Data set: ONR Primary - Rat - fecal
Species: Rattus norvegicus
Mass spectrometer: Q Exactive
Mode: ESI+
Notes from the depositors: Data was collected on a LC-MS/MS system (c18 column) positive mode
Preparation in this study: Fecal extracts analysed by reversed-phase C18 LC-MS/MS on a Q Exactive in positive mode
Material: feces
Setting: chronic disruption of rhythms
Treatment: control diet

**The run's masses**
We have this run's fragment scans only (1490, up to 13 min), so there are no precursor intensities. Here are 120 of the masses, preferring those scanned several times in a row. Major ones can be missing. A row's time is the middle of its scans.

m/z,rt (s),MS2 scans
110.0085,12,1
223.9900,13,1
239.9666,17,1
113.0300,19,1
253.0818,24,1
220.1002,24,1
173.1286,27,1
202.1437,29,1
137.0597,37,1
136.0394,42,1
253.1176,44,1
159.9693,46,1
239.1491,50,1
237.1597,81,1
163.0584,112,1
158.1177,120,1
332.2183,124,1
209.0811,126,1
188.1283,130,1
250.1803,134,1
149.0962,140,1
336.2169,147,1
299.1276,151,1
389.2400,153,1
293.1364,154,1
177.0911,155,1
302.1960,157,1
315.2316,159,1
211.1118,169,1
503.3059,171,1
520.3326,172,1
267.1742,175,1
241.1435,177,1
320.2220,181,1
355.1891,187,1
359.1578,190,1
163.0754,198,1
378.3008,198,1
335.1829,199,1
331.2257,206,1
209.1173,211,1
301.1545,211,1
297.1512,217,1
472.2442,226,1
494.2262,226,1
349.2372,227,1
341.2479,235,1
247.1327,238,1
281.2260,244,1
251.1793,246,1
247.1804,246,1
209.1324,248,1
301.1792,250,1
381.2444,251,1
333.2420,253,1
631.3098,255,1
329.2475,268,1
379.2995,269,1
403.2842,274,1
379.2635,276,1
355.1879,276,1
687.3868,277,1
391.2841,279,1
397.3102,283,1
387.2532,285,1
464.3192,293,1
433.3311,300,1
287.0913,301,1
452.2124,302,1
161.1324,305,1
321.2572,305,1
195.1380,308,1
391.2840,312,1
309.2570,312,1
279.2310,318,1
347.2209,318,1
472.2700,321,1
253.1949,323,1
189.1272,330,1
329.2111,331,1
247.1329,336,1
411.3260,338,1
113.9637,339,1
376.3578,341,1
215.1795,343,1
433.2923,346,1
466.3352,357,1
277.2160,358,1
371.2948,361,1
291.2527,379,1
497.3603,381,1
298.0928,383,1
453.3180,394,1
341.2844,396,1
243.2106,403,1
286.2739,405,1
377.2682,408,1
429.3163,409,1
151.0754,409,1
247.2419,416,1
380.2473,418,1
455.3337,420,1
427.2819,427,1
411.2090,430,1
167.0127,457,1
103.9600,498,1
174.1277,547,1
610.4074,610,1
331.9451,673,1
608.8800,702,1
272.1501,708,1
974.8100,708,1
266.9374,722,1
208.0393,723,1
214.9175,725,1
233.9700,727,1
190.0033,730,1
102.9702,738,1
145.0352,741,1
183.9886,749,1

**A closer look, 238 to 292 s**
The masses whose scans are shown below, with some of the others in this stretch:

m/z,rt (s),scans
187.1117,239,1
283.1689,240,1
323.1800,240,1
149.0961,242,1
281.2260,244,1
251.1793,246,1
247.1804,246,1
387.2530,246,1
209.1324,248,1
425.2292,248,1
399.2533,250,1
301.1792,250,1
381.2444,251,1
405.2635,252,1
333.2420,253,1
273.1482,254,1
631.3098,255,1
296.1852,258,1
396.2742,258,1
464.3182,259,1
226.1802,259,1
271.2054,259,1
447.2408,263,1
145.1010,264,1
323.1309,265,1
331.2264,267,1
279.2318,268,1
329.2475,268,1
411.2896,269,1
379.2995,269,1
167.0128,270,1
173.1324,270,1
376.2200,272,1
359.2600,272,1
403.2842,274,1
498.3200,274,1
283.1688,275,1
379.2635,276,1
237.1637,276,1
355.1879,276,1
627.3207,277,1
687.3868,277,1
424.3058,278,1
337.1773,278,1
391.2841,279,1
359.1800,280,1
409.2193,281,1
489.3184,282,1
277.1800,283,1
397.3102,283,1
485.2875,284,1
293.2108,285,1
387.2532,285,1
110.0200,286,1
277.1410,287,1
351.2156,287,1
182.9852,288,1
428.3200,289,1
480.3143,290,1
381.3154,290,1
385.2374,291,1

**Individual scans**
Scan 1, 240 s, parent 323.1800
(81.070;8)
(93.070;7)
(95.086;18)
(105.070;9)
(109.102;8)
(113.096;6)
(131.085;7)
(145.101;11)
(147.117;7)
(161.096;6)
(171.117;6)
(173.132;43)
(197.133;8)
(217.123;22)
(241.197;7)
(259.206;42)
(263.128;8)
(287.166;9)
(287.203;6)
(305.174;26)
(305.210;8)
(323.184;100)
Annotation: Precursor loses HCl to 287.203. Small ions: 173.132 C13H17+, 171.117 C13H15+, 147.117 C11H15+, 145.101 C11H13+, 131.085 C10H11+, 113.096 C7H13O+, 109.102 C8H13+, 105.070 C8H9+, 95.086 C7H11+, 93.070 C7H9+, 81.070 C6H9+. No confident formula. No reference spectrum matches.

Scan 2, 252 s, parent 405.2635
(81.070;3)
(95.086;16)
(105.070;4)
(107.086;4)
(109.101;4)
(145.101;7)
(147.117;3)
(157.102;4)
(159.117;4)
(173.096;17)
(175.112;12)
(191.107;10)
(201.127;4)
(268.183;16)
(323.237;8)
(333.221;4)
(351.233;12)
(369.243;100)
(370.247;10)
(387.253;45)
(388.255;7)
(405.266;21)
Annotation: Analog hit: 3alpha,6beta,7beta,12alpha-Tetrahydroxy-5beta-cholan-24-oic Acid | CC(CCC(=O)O)C1CCC2C3C(O)C(O)C4CC(O)CCC4(C)C3CC(O)C12C | [M+H-2H2O]+ | delta +15.9949 | +O. (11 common, 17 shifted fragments) That gives C24H37O5+. Treat the relationship as a lead only.
Peaks: 95.086: C7H11+; 105.070: C8H9+; 107.086: C8H11+; 145.101: C11H13+; 147.117: C11H15+; 157.102: C12H13+; 159.117: C12H15+; 173.096: C12H13O+; 175.112: C12H15O+; 191.107: C12H15O2+; 201.127: C14H17O+; 268.183: C19H24O+•; 323.237: C23H31O+; 333.221: C24H29O+; 351.233: C24H31O2+ (3 H2O lost); 369.243: C24H33O3+ (2 H2O lost); 387.253: C24H35O4+ (H2O lost); 405.266: precursor

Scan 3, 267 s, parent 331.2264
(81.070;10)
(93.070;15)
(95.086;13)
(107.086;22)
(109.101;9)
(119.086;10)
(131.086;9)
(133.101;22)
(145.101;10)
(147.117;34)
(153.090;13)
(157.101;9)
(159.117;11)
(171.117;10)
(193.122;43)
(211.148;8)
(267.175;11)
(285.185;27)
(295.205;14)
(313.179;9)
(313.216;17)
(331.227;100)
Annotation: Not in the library, but it fragments like (5alpha)-Estrane-3,17-dione (CC12CCC3C4CCC(=O)CC4CCC3C1CCC2=O) offset by +56.0262 = +C3H4O. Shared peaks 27, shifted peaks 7. Likely C21H30O3, observed as [M+H]+. The formula is firmer than the structure.
Peaks: 81.070: C6H9+; 93.070: C7H9+; 95.086: C7H11+; 107.086: C8H11+; 109.101: C8H13+; 119.086: C9H11+; 131.086: C10H11+; 133.101: C10H13+ (C11H18O3 lost); 145.101: C11H13+ (C10H18O3 lost); 147.117: C11H15+ (C10H16O3 lost); 153.090: C9H13O2+ (C12H18O lost); 157.101: C12H13+ (C9H18O3 lost); 159.117: C12H15+ (C9H16O3 lost); 171.117: C13H15+ (C8H16O3 lost); 193.122: C12H17O2+ (C9H14O lost); 211.148: C16H19+ (C5H12O3 lost); 267.175: C19H23O+; 313.216: C21H29O2+ (H2O lost); 331.227: precursor

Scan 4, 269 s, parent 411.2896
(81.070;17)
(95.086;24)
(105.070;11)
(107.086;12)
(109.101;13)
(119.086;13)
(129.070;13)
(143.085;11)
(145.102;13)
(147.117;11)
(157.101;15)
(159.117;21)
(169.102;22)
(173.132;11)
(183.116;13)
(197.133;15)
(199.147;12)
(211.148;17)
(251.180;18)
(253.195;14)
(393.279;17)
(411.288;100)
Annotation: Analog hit: a known compound | CC(CCC(O)C(C)C(=O)O)C1CCC2C3C(O)CC4CC(O)CCC4(C)C3CCC12C | [M+H-2H2O]+ | delta -4.0313 | -H4. (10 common, 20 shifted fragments) Ion formula C27H39O3+. Treat the relationship as a lead only.
Peaks: 95.086: C7H11+; 105.070: C8H9+; 107.086: C8H11+; 109.101: C8H13+; 119.086: C9H11+; 129.070: C10H9+; 143.085: C11H11+; 145.102: C11H13+; 147.117: C11H15+; 157.101: C12H13+; 159.117: C12H15+; 169.102: C13H13+; 173.132: C13H17+; 183.116: C14H15+; 197.133: C15H17+; 199.147: C15H19+; 211.148: C16H19+; 251.180: C19H23+ (C8H16O3 lost); 253.195: C19H25+ (C8H14O3 lost); 393.279: C27H37O2+ (H2O lost); 411.288: precursor

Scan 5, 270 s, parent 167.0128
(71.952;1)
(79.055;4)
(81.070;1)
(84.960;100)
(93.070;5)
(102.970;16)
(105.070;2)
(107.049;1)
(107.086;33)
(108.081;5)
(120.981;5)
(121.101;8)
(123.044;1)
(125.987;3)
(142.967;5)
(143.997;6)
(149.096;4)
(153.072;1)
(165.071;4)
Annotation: Likely inorganic or metal-containing ion. A better scan would help confirm this.

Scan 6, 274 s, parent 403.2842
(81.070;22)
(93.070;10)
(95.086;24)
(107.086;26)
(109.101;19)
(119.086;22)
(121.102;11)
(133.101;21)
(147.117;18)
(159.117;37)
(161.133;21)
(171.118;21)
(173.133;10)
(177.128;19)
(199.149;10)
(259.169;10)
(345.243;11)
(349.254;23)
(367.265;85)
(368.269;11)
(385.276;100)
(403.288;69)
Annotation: Level 3: related to the [M+H]+ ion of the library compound, CC(CCC(=O)O)C1CCC2C3C(=O)CC4CC(=O)CCC4(C)C3CCC12C, with +CH2 (+14.0157 Da). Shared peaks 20, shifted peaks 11. That gives C25H38O4 ([M+H]+). Treat the relationship as a lead only.
Peaks: 81.070: C6H9+; 93.070: C7H9+; 95.086: C7H11+; 107.086: C8H11+; 109.101: C8H13+; 119.086: C9H11+; 121.102: C9H13+; 133.101: C10H13+; 147.117: C11H15+; 159.117: C12H15+; 161.133: C12H17+; 171.118: C13H15+; 173.133: C13H17+; 177.128: C12H17O+; 199.149: C15H19+; 349.254: C25H33O+ (3 H2O lost); 367.265: C25H35O2+ (2 H2O lost); 385.276: C25H37O3+ (H2O lost); 403.288: precursor

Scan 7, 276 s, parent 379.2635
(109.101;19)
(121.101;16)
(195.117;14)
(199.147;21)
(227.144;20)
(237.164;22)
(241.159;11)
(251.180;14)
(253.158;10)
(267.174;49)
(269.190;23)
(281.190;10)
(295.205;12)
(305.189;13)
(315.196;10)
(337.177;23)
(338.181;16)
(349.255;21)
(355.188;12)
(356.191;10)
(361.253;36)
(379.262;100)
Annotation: Formula only (level 4): ion C26H35O2+; adduct uncertain.
Peaks: 109.101: C8H13+; 121.101: C9H13+; 195.117: C15H15+ (C11H20O2 lost); 227.144: C16H19O+ (C10H16O lost); 237.164: C18H21+ (C8H14O2 lost); 241.159: C17H21O+ (C9H14O lost); 251.180: C19H23+ (C7H12O2 lost); 253.158: C18H21O+ (C8H14O lost); 267.174: C19H23O+ (C7H12O lost); 269.190: C19H25O+ (C7H10O lost); 281.190: C20H25O+ (C6H10O lost); 295.205: C21H27O+ (C5H8O lost); 305.189: C22H25O+ (C4H10O lost); 361.253: C26H33O+ (H2O lost); 379.262: precursor

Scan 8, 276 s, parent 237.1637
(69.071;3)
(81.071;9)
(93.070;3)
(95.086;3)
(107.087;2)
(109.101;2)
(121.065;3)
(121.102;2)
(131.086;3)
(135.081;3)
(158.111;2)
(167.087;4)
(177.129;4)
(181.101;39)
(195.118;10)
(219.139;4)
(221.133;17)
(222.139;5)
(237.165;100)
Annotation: Composition C18H21+; not identified further.
Peaks: 69.071: C5H9+ (C13H12 lost); 81.071: C6H9+ (C12H12 lost); 93.070: C7H9+ (C11H12 lost); 95.086: C7H11+ (C11H10 lost); 109.101: C8H13+ (C10H8 lost); 121.102: C9H13+ (C9H8 lost); 131.086: C10H11+ (C8H10 lost); 167.087: C13H11+ (C5H10 lost); 181.101: C14H13+ (C4H8 lost); 221.133: C17H17+ (CH4 lost); 237.165: precursor

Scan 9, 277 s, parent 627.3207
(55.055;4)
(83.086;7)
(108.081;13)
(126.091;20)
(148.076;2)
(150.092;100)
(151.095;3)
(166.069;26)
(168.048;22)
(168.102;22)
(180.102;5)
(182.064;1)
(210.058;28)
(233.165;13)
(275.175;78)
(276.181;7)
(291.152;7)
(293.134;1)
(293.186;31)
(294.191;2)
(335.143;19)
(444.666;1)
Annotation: Best ion formula, uncertain: C33H47N4O6S+.
Peaks: 83.086: C6H11+; 108.081: C7H10N+; 126.091: C7H12NO+; 150.092: C9H12NO+; 166.069: C9H12NS+; 168.048: C8H10NOS+; 168.102: C9H14NO2+; 180.102: C10H14NO2+; 210.058: C10H12NO2S+; 233.165: C14H21N2O+; 275.175: C16H23N2O2+; 291.152: C16H23N2OS+; 293.186: C16H25N2O3+

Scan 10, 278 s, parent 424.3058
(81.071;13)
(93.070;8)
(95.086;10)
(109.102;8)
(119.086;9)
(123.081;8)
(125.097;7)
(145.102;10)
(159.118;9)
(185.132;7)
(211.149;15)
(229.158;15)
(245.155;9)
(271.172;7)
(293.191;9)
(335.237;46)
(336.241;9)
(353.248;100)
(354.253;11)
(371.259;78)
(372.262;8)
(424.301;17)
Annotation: Likely 3-Dehydrocholic acid, CC(CCC(=O)O)C1CCC2C3C(O)CC4CC(=O)CCC4(C)C3CC(O)C12C or a close isomer (C24H38O5, [M+NH4]+). Class: Steroids and steroid derivatives.
Peaks: 81.071: C6H9+; 93.070: C7H9+; 95.086: C7H11+; 109.102: C8H13+; 119.086: C9H11+; 123.081: C8H11O+; 125.097: C8H13O+; 145.102: C11H13+; 159.118: C12H15+; 185.132: C14H17+; 211.149: C16H19+; 229.158: C16H21O+; 293.191: C21H25O+; 335.237: C24H31O+; 353.248: C24H33O2+; 371.259: C24H35O3+ (2 H2O + NH3 lost)
Candidates for C24H38O5 [M+NH4]+, with the chance of each: 3-Dehydrocholic acid, CC(CCC(=O)O)C1CCC2C3C(O)CC4CC(=O)CCC4(C)C3CC(O)C12C: 0.38; not listed: 0.62

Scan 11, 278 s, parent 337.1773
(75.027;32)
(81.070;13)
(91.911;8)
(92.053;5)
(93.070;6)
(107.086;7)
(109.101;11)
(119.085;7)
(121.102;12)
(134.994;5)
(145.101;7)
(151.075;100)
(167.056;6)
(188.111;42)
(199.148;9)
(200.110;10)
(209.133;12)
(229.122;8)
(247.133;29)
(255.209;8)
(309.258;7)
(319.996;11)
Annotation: Best ion formula, uncertain: C20H26NaO3+. A better scan would help confirm this.
Peaks: 81.070: C6H9+; 93.070: C7H9+; 107.086: C8H11+; 109.101: C8H13+; 119.085: C9H11+; 121.102: C9H13+; 145.101: C11H13+ (C9H13NaO3 lost); 151.075: C9H11O2+ (C11H15NaO lost); 199.148: C15H19+ (C5H7NaO3 lost); 209.133: C16H17+ (C4H9NaO3 lost); 229.122: C15H17O2+ (C5H9NaO lost); 247.133: C15H19O3+ (C5H7Na lost)

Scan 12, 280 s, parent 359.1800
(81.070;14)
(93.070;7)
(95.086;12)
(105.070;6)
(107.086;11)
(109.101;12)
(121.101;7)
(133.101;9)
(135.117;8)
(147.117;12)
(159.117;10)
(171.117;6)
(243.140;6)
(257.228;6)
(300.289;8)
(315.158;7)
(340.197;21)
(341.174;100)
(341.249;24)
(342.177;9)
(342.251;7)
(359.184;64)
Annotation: Small ions: 171.117 C13H15+, 159.117 C12H15+, 147.117 C11H15+, 135.117 C10H15+, 133.101 C10H13+, 121.101 C9H13+, 109.101 C8H13+, 107.086 C8H11+, 105.070 C8H9+, 95.086 C7H11+, 93.070 C7H9+, 81.070 C6H9+. No confident formula. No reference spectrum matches.

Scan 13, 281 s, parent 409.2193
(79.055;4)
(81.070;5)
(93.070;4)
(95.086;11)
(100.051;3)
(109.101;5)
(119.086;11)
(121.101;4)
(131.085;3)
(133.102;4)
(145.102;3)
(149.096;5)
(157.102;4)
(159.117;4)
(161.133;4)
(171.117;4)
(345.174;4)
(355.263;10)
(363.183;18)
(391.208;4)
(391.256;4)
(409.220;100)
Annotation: Best ion formula, uncertain: C20H34NaO7+.
Peaks: 79.055: C6H7+; 81.070: C6H9+; 93.070: C7H9+; 95.086: C7H11+; 109.101: C8H13+; 119.086: C9H11+; 121.101: C9H13+; 131.085: C10H11+; 133.102: C10H13+; 145.102: C11H13+; 149.096: C10H13O+; 157.102: C12H13+; 159.117: C12H15+; 161.133: C12H17+; 171.117: C13H15+; 391.208: C20H32NaO6+ (H2O lost); 409.220: precursor

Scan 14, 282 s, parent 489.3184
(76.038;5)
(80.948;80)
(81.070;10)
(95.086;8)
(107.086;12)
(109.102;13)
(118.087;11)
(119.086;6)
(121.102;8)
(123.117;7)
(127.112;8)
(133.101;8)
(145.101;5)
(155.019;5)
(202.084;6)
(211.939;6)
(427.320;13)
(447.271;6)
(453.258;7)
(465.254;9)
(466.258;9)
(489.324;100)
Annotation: Small ions: 145.101 C11H13+, 133.101 C10H13+, 127.112 C8H15O+, 123.117 C9H15+, 121.102 C9H13+, 119.086 C9H11+, 118.087 C5H12NO2+, 109.102 C8H13+, 107.086 C8H11+, 95.086 C7H11+, 81.070 C6H9+. No confident formula. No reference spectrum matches.

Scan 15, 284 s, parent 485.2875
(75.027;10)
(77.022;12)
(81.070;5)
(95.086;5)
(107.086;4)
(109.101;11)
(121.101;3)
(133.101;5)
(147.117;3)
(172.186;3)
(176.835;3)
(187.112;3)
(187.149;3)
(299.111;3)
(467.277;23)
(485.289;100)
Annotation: Likely formula C27H42O6 ([M+Na]+, ion C27H42NaO6+).
Peaks: 81.070: C6H9+; 95.086: C7H11+; 107.086: C8H11+; 109.101: C8H13+; 121.101: C9H13+; 133.101: C10H13+; 147.117: C11H15+; 187.112: C13H15O+; 187.149: C14H19+; 467.277: C27H40NaO5+ (H2O lost); 485.289: precursor

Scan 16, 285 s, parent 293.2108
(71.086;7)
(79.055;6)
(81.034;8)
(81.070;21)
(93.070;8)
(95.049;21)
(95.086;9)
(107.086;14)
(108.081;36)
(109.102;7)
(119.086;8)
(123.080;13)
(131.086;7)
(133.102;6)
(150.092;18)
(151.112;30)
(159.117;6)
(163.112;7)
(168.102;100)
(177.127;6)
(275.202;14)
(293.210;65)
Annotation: Composition C18H29O3+; not identified further.

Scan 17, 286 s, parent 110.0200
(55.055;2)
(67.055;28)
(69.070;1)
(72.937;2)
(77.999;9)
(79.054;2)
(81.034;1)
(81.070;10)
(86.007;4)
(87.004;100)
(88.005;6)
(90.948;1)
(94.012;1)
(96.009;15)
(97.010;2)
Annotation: No confident formula. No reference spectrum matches.

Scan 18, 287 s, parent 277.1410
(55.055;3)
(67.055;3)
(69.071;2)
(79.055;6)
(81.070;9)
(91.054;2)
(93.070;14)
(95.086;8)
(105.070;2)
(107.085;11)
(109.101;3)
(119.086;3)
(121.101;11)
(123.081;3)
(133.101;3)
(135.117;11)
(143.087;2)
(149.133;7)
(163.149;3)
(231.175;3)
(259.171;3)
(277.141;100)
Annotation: Likely formula C14H22O4 ([M+Na]+, ion C14H22NaO4+).
Peaks: 55.055: C4H7+; 67.055: C5H7+; 69.071: C5H9+; 79.055: C6H7+ (C8H15NaO4 lost); 81.070: C6H9+ (C8H13NaO4 lost); 91.054: C7H7+ (C7H15NaO4 lost); 93.070: C7H9+ (C7H13NaO4 lost); 95.086: C7H11+ (C7H11NaO4 lost); 105.070: C8H9+ (C6H13NaO4 lost); 107.085: C8H11+ (C6H11NaO4 lost); 109.101: C8H13+ (C6H9NaO4 lost); 119.086: C9H11+ (C5H11NaO4 lost); 121.101: C9H13+ (C5H9NaO4 lost); 123.081: C8H11O+ (C6H11NaO3 lost); 133.101: C10H13+ (C4H9NaO4 lost); 135.117: C10H15+ (C4H7NaO4 lost); 149.133: C11H17+ (C3H5NaO4 lost); 163.149: C12H19+ (C2H3NaO4 lost); 277.141: precursor

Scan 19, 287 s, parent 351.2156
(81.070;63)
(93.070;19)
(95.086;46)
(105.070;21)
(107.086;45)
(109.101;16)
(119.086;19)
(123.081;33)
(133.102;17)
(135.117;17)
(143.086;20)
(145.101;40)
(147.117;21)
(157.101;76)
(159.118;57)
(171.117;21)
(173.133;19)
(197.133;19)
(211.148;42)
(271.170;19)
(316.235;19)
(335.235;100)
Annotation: Best ion formula, uncertain: C20H31O5+.
Peaks: 81.070: C6H9+; 93.070: C7H9+; 95.086: C7H11+; 105.070: C8H9+; 107.086: C8H11+; 109.101: C8H13+; 119.086: C9H11+; 123.081: C8H11O+; 133.102: C10H13+; 135.117: C10H15+; 143.086: C11H11+; 145.101: C11H13+; 147.117: C11H15+; 157.101: C12H13+ (C8H18O5 lost); 159.118: C12H15+ (C8H16O5 lost); 171.117: C13H15+ (C7H16O5 lost); 173.133: C13H17+ (C7H14O5 lost); 271.170: C18H23O2+

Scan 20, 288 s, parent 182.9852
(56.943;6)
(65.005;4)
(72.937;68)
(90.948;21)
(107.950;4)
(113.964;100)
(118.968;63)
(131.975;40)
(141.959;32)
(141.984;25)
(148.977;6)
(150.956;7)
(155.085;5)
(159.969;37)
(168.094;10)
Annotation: Likely inorganic or metal-containing ion.

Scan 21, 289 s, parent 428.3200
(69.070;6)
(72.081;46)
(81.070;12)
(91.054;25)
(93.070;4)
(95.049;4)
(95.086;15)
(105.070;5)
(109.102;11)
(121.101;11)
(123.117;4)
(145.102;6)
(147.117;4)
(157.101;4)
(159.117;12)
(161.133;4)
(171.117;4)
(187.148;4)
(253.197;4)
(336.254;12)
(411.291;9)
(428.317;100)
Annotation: Ranked ion formulas (unconfirmed): C24H46NO3S+, score 0.83. The first would be C24H45NO3S as [M+H]+. If C24H46NO3S+: fragment formulas: 336.254 C20H34NO3+, 187.148 C14H19+, 171.117 C13H15+, 161.133 C12H17+, 159.117 C12H15+, 157.101 C12H13+, 147.117 C11H15+, 145.102 C11H13+, 123.117 C9H15+, 121.101 C9H13+, 109.102 C8H13+, 105.070 C8H9+, 95.086 C7H11+, 95.049 C6H7O+, 93.070 C7H9+, 91.054 C7H7+, 81.070 C6H9+, 72.081 C4H10N+, 69.070 C5H9+. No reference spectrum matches.

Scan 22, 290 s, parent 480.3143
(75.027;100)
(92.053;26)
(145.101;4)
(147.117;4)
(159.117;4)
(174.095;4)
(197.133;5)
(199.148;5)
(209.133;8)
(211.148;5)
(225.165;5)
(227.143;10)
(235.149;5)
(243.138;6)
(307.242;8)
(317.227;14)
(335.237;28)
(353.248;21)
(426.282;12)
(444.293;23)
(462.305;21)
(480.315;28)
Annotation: [M+H]+ of C27H45NO4S; a weak lead is CSCCNC(=O)CCC(C)C1CCC2C3C(=O)CC4CC(O)CCC4(C)C3CC(O)C12C or something close to it. Class: Steroids and steroid derivatives.
Peaks: 75.027: C3H7S+; 92.053: C3H10NS+; 145.101: C11H13+; 147.117: C11H15+; 159.117: C12H15+; 174.095: C8H16NOS+; 197.133: C15H17+; 199.148: C15H19+; 209.133: C16H17+; 211.148: C16H19+; 225.165: C17H21+; 227.143: C16H19O+; 243.138: C16H19O2+; 317.227: C24H29+; 335.237: C24H31O+; 353.248: C24H33O2+; 426.282: C27H40NOS+ (3 H2O lost); 444.293: C27H42NO2S+ (2 H2O lost); 462.305: C27H44NO3S+ (H2O lost); 480.315: precursor
Candidates for C27H45NO4S [M+H]+, with the chance of each: CSCCNC(=O)CCC(C)C1CCC2C3C(=O)CC4CC(O)CCC4(C)C3CC(O)C12C: 0.32; not listed: 0.68

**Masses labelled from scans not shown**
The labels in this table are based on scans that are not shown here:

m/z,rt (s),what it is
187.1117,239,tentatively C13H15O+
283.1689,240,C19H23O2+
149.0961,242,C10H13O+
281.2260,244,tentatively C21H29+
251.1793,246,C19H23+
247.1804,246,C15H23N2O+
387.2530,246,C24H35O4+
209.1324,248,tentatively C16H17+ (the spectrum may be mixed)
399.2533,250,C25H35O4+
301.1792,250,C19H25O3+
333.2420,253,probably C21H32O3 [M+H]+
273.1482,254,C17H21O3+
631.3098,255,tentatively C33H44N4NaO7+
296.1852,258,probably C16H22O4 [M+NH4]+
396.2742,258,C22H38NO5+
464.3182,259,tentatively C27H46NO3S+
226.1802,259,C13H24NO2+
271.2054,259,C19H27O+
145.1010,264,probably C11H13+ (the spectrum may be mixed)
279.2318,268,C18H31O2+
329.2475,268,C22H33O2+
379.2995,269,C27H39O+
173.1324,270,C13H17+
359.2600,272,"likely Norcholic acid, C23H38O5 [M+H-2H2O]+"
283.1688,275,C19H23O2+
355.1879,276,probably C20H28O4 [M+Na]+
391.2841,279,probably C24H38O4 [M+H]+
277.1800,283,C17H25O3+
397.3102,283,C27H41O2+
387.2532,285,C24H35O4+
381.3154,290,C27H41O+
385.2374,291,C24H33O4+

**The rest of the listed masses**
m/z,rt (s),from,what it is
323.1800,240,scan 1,unlabelled
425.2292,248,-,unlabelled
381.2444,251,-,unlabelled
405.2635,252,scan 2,C24H37O5+
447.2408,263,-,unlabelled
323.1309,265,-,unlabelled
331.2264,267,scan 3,probably C21H30O3 [M+H]+
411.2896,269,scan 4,C27H39O3+
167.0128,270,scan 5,probably an inorganic or metal-containing ion
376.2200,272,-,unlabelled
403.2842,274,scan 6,probably C25H38O4 [M+H]+
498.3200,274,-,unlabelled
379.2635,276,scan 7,C26H35O2+
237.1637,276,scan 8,C18H21+
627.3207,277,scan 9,tentatively C33H47N4O6S+
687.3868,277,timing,probably [2M+Na]+ of the molecule that gives 355.1879 (C20H28O4)
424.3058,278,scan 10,"likely 3-Dehydrocholic acid or an isomer, C24H38O5 [M+NH4]+"
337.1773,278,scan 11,tentatively C20H26NaO3+
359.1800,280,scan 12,unlabelled
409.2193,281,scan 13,tentatively C20H34NaO7+
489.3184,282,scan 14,unlabelled
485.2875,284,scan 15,probably C27H42O6 [M+Na]+
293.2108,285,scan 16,probably C18H29O3+
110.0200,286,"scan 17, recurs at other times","unlabelled (perhaps background, or a peak's tail)"
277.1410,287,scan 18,probably C14H22O4 [M+Na]+
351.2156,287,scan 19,tentatively C20H31O5+
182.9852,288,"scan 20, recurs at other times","probably an inorganic or metal-containing ion (perhaps background, or a peak's tail)"
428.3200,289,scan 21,unlabelled
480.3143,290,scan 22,"tentatively CSCCNC(=O)CCC(C)C1CCC2C3C(=O)CC4CC(O)CCC4(C)C3CC(O)C12C or an isomer, C27H45NO4S [M+H]+"

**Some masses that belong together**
- At 276 s, 2 masses probably come from one molecule, C20H28O4: 355.1879 [M+Na]+ and 687.3868 [2M+Na]+.